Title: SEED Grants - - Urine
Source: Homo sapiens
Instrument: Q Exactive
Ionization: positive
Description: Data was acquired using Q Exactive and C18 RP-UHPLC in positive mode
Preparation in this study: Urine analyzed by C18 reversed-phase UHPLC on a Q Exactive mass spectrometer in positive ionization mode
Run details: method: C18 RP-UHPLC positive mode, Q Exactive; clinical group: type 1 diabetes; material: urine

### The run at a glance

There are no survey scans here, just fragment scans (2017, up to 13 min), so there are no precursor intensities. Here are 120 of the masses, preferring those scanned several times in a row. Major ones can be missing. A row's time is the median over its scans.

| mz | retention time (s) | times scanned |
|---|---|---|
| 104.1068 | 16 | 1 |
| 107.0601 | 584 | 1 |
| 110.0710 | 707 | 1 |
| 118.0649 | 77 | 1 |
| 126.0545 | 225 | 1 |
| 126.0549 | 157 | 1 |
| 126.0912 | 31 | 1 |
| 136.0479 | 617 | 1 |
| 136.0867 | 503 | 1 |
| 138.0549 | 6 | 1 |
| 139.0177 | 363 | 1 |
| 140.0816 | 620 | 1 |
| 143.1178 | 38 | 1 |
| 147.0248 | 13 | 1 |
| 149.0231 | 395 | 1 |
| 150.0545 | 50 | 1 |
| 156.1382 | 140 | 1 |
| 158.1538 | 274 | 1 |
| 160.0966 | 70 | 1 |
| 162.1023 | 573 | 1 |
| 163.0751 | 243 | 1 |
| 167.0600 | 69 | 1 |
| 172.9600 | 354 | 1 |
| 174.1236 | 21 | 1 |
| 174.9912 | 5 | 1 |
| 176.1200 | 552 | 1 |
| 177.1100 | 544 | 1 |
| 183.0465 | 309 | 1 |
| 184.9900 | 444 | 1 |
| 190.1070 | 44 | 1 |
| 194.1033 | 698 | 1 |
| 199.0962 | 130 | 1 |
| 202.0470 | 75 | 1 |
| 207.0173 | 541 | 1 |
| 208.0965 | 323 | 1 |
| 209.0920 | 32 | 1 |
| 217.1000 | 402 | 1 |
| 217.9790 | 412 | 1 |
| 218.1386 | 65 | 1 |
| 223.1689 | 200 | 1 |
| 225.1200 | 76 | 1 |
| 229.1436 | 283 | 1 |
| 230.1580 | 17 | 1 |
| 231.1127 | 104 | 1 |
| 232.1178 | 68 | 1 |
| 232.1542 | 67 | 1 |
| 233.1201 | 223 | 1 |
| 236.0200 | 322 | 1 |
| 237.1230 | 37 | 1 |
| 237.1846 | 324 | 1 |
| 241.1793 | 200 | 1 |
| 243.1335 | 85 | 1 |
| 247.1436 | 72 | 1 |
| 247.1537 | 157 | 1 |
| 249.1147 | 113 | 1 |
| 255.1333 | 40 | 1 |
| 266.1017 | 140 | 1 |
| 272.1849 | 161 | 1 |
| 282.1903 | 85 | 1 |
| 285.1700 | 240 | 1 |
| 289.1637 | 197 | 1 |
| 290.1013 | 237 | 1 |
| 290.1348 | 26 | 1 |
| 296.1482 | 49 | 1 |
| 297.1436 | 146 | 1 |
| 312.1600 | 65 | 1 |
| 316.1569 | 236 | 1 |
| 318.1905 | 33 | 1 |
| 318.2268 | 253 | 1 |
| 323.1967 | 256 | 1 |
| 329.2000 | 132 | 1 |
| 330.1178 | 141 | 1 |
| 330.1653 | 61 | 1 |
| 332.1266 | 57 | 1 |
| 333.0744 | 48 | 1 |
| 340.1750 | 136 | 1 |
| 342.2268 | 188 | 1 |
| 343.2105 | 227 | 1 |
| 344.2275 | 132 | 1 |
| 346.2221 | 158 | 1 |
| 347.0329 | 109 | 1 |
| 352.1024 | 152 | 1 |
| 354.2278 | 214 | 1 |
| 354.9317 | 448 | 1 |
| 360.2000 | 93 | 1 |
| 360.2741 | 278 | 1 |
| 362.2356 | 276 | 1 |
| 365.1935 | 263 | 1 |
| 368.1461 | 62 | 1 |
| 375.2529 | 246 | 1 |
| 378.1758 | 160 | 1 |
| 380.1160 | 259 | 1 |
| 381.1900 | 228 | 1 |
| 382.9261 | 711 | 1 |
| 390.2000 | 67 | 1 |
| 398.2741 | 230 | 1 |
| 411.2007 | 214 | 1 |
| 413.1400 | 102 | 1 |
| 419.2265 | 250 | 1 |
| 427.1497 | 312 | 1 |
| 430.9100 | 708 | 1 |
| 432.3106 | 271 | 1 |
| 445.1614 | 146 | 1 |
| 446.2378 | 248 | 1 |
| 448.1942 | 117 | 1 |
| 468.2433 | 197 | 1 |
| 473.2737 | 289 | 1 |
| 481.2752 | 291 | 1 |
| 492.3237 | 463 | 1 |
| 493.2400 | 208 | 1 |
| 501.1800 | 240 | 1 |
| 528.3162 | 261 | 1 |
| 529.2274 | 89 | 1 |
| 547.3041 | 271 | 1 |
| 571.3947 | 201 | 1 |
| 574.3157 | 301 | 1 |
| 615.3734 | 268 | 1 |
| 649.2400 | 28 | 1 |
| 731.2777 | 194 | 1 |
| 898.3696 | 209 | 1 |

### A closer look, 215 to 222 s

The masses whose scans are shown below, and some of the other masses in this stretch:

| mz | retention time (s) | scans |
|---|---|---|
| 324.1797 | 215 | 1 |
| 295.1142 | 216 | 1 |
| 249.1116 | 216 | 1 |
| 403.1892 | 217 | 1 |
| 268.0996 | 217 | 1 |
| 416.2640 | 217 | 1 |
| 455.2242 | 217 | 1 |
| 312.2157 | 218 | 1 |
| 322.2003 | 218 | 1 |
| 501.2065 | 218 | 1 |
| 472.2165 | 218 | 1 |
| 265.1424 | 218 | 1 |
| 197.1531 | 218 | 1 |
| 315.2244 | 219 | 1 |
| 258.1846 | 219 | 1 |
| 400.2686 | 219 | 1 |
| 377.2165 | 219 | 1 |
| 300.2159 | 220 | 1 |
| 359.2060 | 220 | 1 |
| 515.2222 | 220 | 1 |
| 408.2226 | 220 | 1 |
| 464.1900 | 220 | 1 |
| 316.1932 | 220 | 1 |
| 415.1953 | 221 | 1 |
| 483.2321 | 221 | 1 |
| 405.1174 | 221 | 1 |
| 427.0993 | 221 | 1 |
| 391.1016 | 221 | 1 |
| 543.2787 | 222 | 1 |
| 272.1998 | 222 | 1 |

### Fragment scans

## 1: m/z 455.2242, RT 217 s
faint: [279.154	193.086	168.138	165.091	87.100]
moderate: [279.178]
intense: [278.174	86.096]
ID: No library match. No confident formula. Small ions: 86.096 C5H12N+.

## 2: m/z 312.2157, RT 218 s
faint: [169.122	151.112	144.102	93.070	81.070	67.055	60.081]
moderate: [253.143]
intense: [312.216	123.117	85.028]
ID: [M+H]+ of CAR 10:2, C17H29NO4 (rule-based lipid annotation). The chain is known only by its carbons and double bonds.
Fragment ions:
- 60.081 = C3H10N+
- 67.055 = C5H7+
- 81.070 = C6H9+
- 85.028 = C4H5O2+
- 93.070 = C7H9+
- 123.117 = C9H15+
- 151.112 = C10H15O+
- 253.143 = C14H21O4+
- 312.216 = C17H30NO4+ (precursor)

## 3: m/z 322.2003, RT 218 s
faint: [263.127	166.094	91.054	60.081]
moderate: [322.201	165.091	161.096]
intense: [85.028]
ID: The ion is C18H28NO4+. Class: Fatty Acyls.
Fragment ions:
- 60.081 = C3H10N+
- 85.028 = C4H5O2+
- 91.054 = C7H7+
- 161.096 = C11H13O+
- 165.091 = C10H13O2+
- 263.127 = C15H19O4+
- 322.201 = C18H28NO4+ (precursor)

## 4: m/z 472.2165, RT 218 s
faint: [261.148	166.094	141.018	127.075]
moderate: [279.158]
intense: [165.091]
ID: Likely alpha-CEHC glucuronide, Cc1c(C)c2c(c(C)c1OC1OC(C(=O)O)C(O)C(O)C1O)CCC(C)(CCC(=O)O)O2 or a close isomer (C22H30O10, [M+NH4]+). Class: Organooxygen compounds.
Fragment ions:
- 141.018 = C6H5O4+
- 165.091 = C10H13O2+
- 261.148 = C16H21O3+
- 279.158 = C16H23O4+
Candidates for C22H30O10 [M+NH4]+, with the chance of each:
- alpha-CEHC glucuronide, Cc1c(C)c2c(c(C)c1OC1OC(C(=O)O)C(O)C(O)C1O)CCC(C)(CCC(=O)O)O2, p=36%
- none of these, p=64%

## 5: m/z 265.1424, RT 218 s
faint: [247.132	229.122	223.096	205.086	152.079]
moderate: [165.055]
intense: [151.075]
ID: C15H20O4, [M+H]+: Gamma-CEHC or an isomer (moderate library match). Cc1c(O)cc2c(c1C)OC(C)(CCC(=O)O)CC2.
Fragment ions:
- 151.075 = C9H11O2+
- 229.122 = C15H17O2+
- 247.132 = C15H19O3+

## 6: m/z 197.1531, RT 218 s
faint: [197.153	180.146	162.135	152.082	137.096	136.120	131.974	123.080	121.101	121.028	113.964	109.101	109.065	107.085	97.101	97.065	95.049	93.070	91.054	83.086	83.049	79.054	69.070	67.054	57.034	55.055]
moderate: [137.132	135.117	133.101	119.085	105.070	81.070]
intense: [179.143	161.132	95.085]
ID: The ion is C12H21O2+.
Fragment ions:
- 55.055 = C4H7+
- 67.054 = C5H7+
- 69.070 = C5H9+
- 79.054 = C6H7+
- 81.070 = C6H9+
- 83.049 = C5H7O+
- 83.086 = C6H11+
- 91.054 = C7H7+
- 93.070 = C7H9+
- 95.085 = C7H11+
- 97.065 = C6H9O+
- 97.101 = C7H13+
- 105.070 = C8H9+
- 107.085 = C8H11+
- 109.101 = C8H13+
- 119.085 = C9H11+
- 121.101 = C9H13+
- 123.080 = C8H11O+
- 133.101 = C10H13+
- 135.117 = C10H15+
- 137.096 = C9H13O+
- 137.132 = C10H17+
- 161.132 = C12H17+
- 179.143 = C12H19O+
- 197.153 = C12H21O2+ (precursor)

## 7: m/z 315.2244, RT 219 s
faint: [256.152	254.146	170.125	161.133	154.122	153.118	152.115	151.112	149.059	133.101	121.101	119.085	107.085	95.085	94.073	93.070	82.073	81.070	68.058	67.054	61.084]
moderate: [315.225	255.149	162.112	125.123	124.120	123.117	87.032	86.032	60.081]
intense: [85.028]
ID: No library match. No confident formula. Small ions: 93.070 C7H9+, 85.028 C4H5O2+, 81.070 C6H9+, 67.054 C5H7+, 60.081 C3H10N+.

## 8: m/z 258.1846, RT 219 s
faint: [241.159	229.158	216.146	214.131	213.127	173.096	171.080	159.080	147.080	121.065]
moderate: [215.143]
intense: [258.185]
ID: The ion is C17H24NO+. Class: Morphinans.
Fragment ions:
- 121.065 = C8H9O+
- 147.080 = C10H11O+
- 159.080 = C11H11O+
- 171.080 = C12H11O+
- 173.096 = C12H13O+
- 213.127 = C15H17O+
- 215.143 = C15H19O+
- 229.158 = C16H21O+
- 241.159 = C17H21O+
- 258.185 = C17H24NO+ (precursor)

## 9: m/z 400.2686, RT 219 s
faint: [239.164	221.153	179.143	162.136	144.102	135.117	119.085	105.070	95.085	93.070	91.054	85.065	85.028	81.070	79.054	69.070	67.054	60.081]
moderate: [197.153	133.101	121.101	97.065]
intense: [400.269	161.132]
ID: Tentatively the lipid CAR 14:2;O2 (C21H37NO6, [M+H]+).
Fragment ions:
- 60.081 = C3H10N+
- 67.054 = C5H7+
- 79.054 = C6H7+
- 81.070 = C6H9+
- 85.028 = C4H5O2+
- 91.054 = C7H7+
- 93.070 = C7H9+
- 95.085 = C7H11+
- 97.065 = C6H9O+
- 105.070 = C8H9+
- 119.085 = C9H11+
- 121.101 = C9H13+
- 133.101 = C10H13+
- 135.117 = C10H15+
- 144.102 = C7H14NO2+
- 161.132 = C12H17+
- 179.143 = C12H19O+
- 197.153 = C12H21O2+
- 221.153 = C14H21O2+
- 239.164 = C14H23O3+
- 400.269 = C21H38NO6+ (precursor)

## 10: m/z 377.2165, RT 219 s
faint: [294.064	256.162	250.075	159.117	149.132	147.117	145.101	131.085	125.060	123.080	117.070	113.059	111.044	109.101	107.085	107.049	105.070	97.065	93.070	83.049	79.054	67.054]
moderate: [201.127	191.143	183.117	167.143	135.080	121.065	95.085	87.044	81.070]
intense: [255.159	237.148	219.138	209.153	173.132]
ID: Likely formula C18H32O8 ([M+H]+, ion C18H33O8+).
Fragment ions:
- 67.054 = C5H7+
- 79.054 = C6H7+
- 81.070 = C6H9+
- 83.049 = C5H7O+
- 87.044 = C4H7O2+
- 93.070 = C7H9+
- 95.085 = C7H11+
- 97.065 = C6H9O+
- 105.070 = C8H9+
- 107.049 = C7H7O+
- 107.085 = C8H11+
- 109.101 = C8H13+
- 111.044 = C6H7O2+
- 113.059 = C6H9O2+
- 117.070 = C9H9+
- 121.065 = C8H9O+
- 123.080 = C8H11O+
- 125.060 = C7H9O2+
- 131.085 = C10H11+
- 135.080 = C9H11O+
- 145.101 = C11H13+
- 147.117 = C11H15+
- 149.132 = C11H17+
- 159.117 = C12H15+
- 167.143 = C11H19O+
- 173.132 = C13H17+
- 183.117 = C14H15+
- 191.143 = C13H19O+
- 201.127 = C14H17O+
- 209.153 = C13H21O2+
- 255.159 = C14H23O4+

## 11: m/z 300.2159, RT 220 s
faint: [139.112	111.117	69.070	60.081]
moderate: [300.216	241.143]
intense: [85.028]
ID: [M+H]+ of CAR 9:1, C16H29NO4 (rule-based lipid annotation).
Fragment ions:
- 60.081 = C3H10N+
- 69.070 = C5H9+
- 85.028 = C4H5O2+
- 111.117 = C8H15+
- 139.112 = C9H15O+
- 241.143 = C13H21O4+
- 300.216 = C16H30NO4+ (precursor)

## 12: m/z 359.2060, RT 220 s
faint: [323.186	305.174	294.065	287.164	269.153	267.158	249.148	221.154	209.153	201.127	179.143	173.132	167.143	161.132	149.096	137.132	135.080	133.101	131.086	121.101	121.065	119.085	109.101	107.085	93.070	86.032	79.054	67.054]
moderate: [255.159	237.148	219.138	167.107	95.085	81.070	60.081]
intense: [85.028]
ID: Likely formula C18H30O7 ([M+H]+, ion C18H31O7+).
Fragment ions:
- 67.054 = C5H7+
- 79.054 = C6H7+
- 81.070 = C6H9+
- 85.028 = C4H5O2+
- 93.070 = C7H9+
- 95.085 = C7H11+
- 107.085 = C8H11+
- 109.101 = C8H13+
- 119.085 = C9H11+
- 121.065 = C8H9O+
- 121.101 = C9H13+
- 131.086 = C10H11+
- 133.101 = C10H13+
- 135.080 = C9H11O+
- 137.132 = C10H17+
- 149.096 = C10H13O+
- 161.132 = C12H17+
- 167.107 = C10H15O2+
- 167.143 = C11H19O+
- 173.132 = C13H17+
- 179.143 = C12H19O+
- 209.153 = C13H21O2+
- 221.154 = C14H21O2+
- 237.148 = C14H21O3+
- 249.148 = C15H21O3+
- 255.159 = C14H23O4+
- 267.158 = C15H23O4+
- 269.153 = C18H21O2+
- 287.164 = C18H23O3+
- 305.174 = C18H25O4+
- 323.186 = C18H27O5+

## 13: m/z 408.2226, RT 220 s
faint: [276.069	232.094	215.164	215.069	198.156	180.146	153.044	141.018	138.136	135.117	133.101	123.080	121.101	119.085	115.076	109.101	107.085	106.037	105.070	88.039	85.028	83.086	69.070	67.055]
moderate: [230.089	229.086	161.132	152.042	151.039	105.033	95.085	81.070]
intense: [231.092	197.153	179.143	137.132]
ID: Likely formula C18H30O9 ([M+NH4]+, ion C18H34NO9+).
Fragment ions:
- 69.070 = C5H9+
- 81.070 = C6H9+
- 83.086 = C6H11+
- 85.028 = C4H5O2+
- 95.085 = C7H11+
- 105.033 = C7H5O+
- 105.070 = C8H9+
- 109.101 = C8H13+
- 119.085 = C9H11+
- 121.101 = C9H13+
- 123.080 = C8H11O+
- 133.101 = C10H13+
- 135.117 = C10H15+
- 137.132 = C10H17+
- 141.018 = C6H5O4+
- 151.039 = C8H7O3+
- 161.132 = C12H17+
- 179.143 = C12H19O+
- 197.153 = C12H21O2+
- 215.069 = C13H11O3+
- 215.164 = C12H23O3+

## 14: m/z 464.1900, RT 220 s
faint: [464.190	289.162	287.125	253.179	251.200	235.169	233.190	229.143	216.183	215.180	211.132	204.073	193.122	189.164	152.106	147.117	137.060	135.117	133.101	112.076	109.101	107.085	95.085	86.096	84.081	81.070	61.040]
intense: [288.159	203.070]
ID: Likely formula C23H29NO9 ([M+H]+, ion C23H30NO9+).
Fragment ions:
- 81.070 = C6H9+
- 86.096 = C5H12N+
- 95.085 = C7H11+
- 112.076 = C6H10NO+
- 133.101 = C10H13+
- 137.060 = C8H9O2+
- 147.117 = C11H15+
- 193.122 = C12H17O2+
- 203.070 = C12H11O3+
- 215.180 = C16H23+
- 229.143 = C12H21O4+
- 233.190 = C16H25O+
- 253.179 = C15H25O3+
- 288.159 = C17H22NO3+
- 464.190 = C23H30NO9+ (precursor)
Candidates for C23H29NO9 [M+H]+, with the chance of each:
- COc1cc(C=CC=CC(=O)N2CCCCC2)ccc1OC1OC(C(=O)O)C(O)C(O)C1O (in silico), p=22%
- none of these, p=78%

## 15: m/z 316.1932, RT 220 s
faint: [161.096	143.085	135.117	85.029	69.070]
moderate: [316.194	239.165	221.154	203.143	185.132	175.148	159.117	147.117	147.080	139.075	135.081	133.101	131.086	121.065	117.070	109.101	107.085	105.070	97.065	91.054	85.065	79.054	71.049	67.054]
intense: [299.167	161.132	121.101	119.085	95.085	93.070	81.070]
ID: Tentative composition C16H30NO3S+.
Fragment ions:
- 67.054 = C5H7+
- 69.070 = C5H9+
- 71.049 = C4H7O+
- 79.054 = C6H7+
- 81.070 = C6H9+
- 85.029 = C4H5O2+
- 85.065 = C5H9O+
- 91.054 = C7H7+
- 93.070 = C7H9+
- 95.085 = C7H11+
- 97.065 = C6H9O+
- 105.070 = C8H9+
- 107.085 = C8H11+
- 109.101 = C8H13+
- 117.070 = C9H9+
- 119.085 = C9H11+
- 121.065 = C8H9O+
- 121.101 = C9H13+
- 131.086 = C10H11+
- 133.101 = C10H13+
- 135.081 = C9H11O+
- 135.117 = C10H15+
- 139.075 = C8H11O2+
- 143.085 = C11H11+
- 147.080 = C10H11O+
- 147.117 = C11H15+
- 159.117 = C12H15+
- 161.096 = C11H13O+
- 161.132 = C12H17+
- 175.148 = C13H19+
- 185.132 = C14H17+
- 203.143 = C14H19O+
- 221.154 = C14H21O2+
- 239.165 = C14H23O3+
- 299.167 = C16H27O3S+
- 316.194 = C16H30NO3S+ (precursor)

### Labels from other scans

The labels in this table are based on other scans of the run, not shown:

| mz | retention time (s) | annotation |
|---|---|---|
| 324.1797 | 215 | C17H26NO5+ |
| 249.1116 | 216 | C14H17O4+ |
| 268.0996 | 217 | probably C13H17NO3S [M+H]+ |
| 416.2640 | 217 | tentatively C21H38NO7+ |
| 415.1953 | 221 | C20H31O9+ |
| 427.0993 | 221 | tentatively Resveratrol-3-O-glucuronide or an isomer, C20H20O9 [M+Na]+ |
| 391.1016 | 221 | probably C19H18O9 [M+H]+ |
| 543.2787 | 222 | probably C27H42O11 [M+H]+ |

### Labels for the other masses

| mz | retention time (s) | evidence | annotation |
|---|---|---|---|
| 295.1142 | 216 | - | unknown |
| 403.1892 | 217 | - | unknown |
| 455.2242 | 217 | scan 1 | unknown |
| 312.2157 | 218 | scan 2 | CAR 10:2, C17H29NO4 [M+H]+ |
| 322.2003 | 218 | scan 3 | C18H28NO4+ |
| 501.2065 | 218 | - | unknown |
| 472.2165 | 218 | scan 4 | likely alpha-CEHC glucuronide or an isomer, C22H30O10 [M+NH4]+ |
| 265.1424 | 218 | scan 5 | tentatively Gamma-CEHC or an isomer, C15H20O4 [M+H]+ |
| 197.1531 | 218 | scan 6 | C12H21O2+ |
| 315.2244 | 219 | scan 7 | unknown |
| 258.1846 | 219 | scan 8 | C17H24NO+ |
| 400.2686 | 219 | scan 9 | tentatively CAR 14:2;O2, C21H37NO6 [M+H]+ |
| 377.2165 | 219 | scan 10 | probably C18H32O8 [M+H]+ |
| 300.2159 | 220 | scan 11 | CAR 9:1, C16H29NO4 [M+H]+ |
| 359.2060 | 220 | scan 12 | probably C18H30O7 [M+H]+ |
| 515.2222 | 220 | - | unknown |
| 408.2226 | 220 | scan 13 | probably C18H30O9 [M+NH4]+ |
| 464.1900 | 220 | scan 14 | probably C23H29NO9 [M+H]+ |
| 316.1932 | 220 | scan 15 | tentatively C16H30NO3S+ |
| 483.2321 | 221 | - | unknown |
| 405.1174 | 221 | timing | probably [M+H]+ of the molecule that gives 427.0993 (tentatively Resveratrol-3-O-glucuronide or an isomer) |
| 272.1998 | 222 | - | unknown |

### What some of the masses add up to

- At 221 s, 2 masses probably come from one molecule, tentatively Resveratrol-3-O-glucuronide or an isomer (C20H20O9): 427.0993 [M+Na]+ and 405.1174 [M+H]+.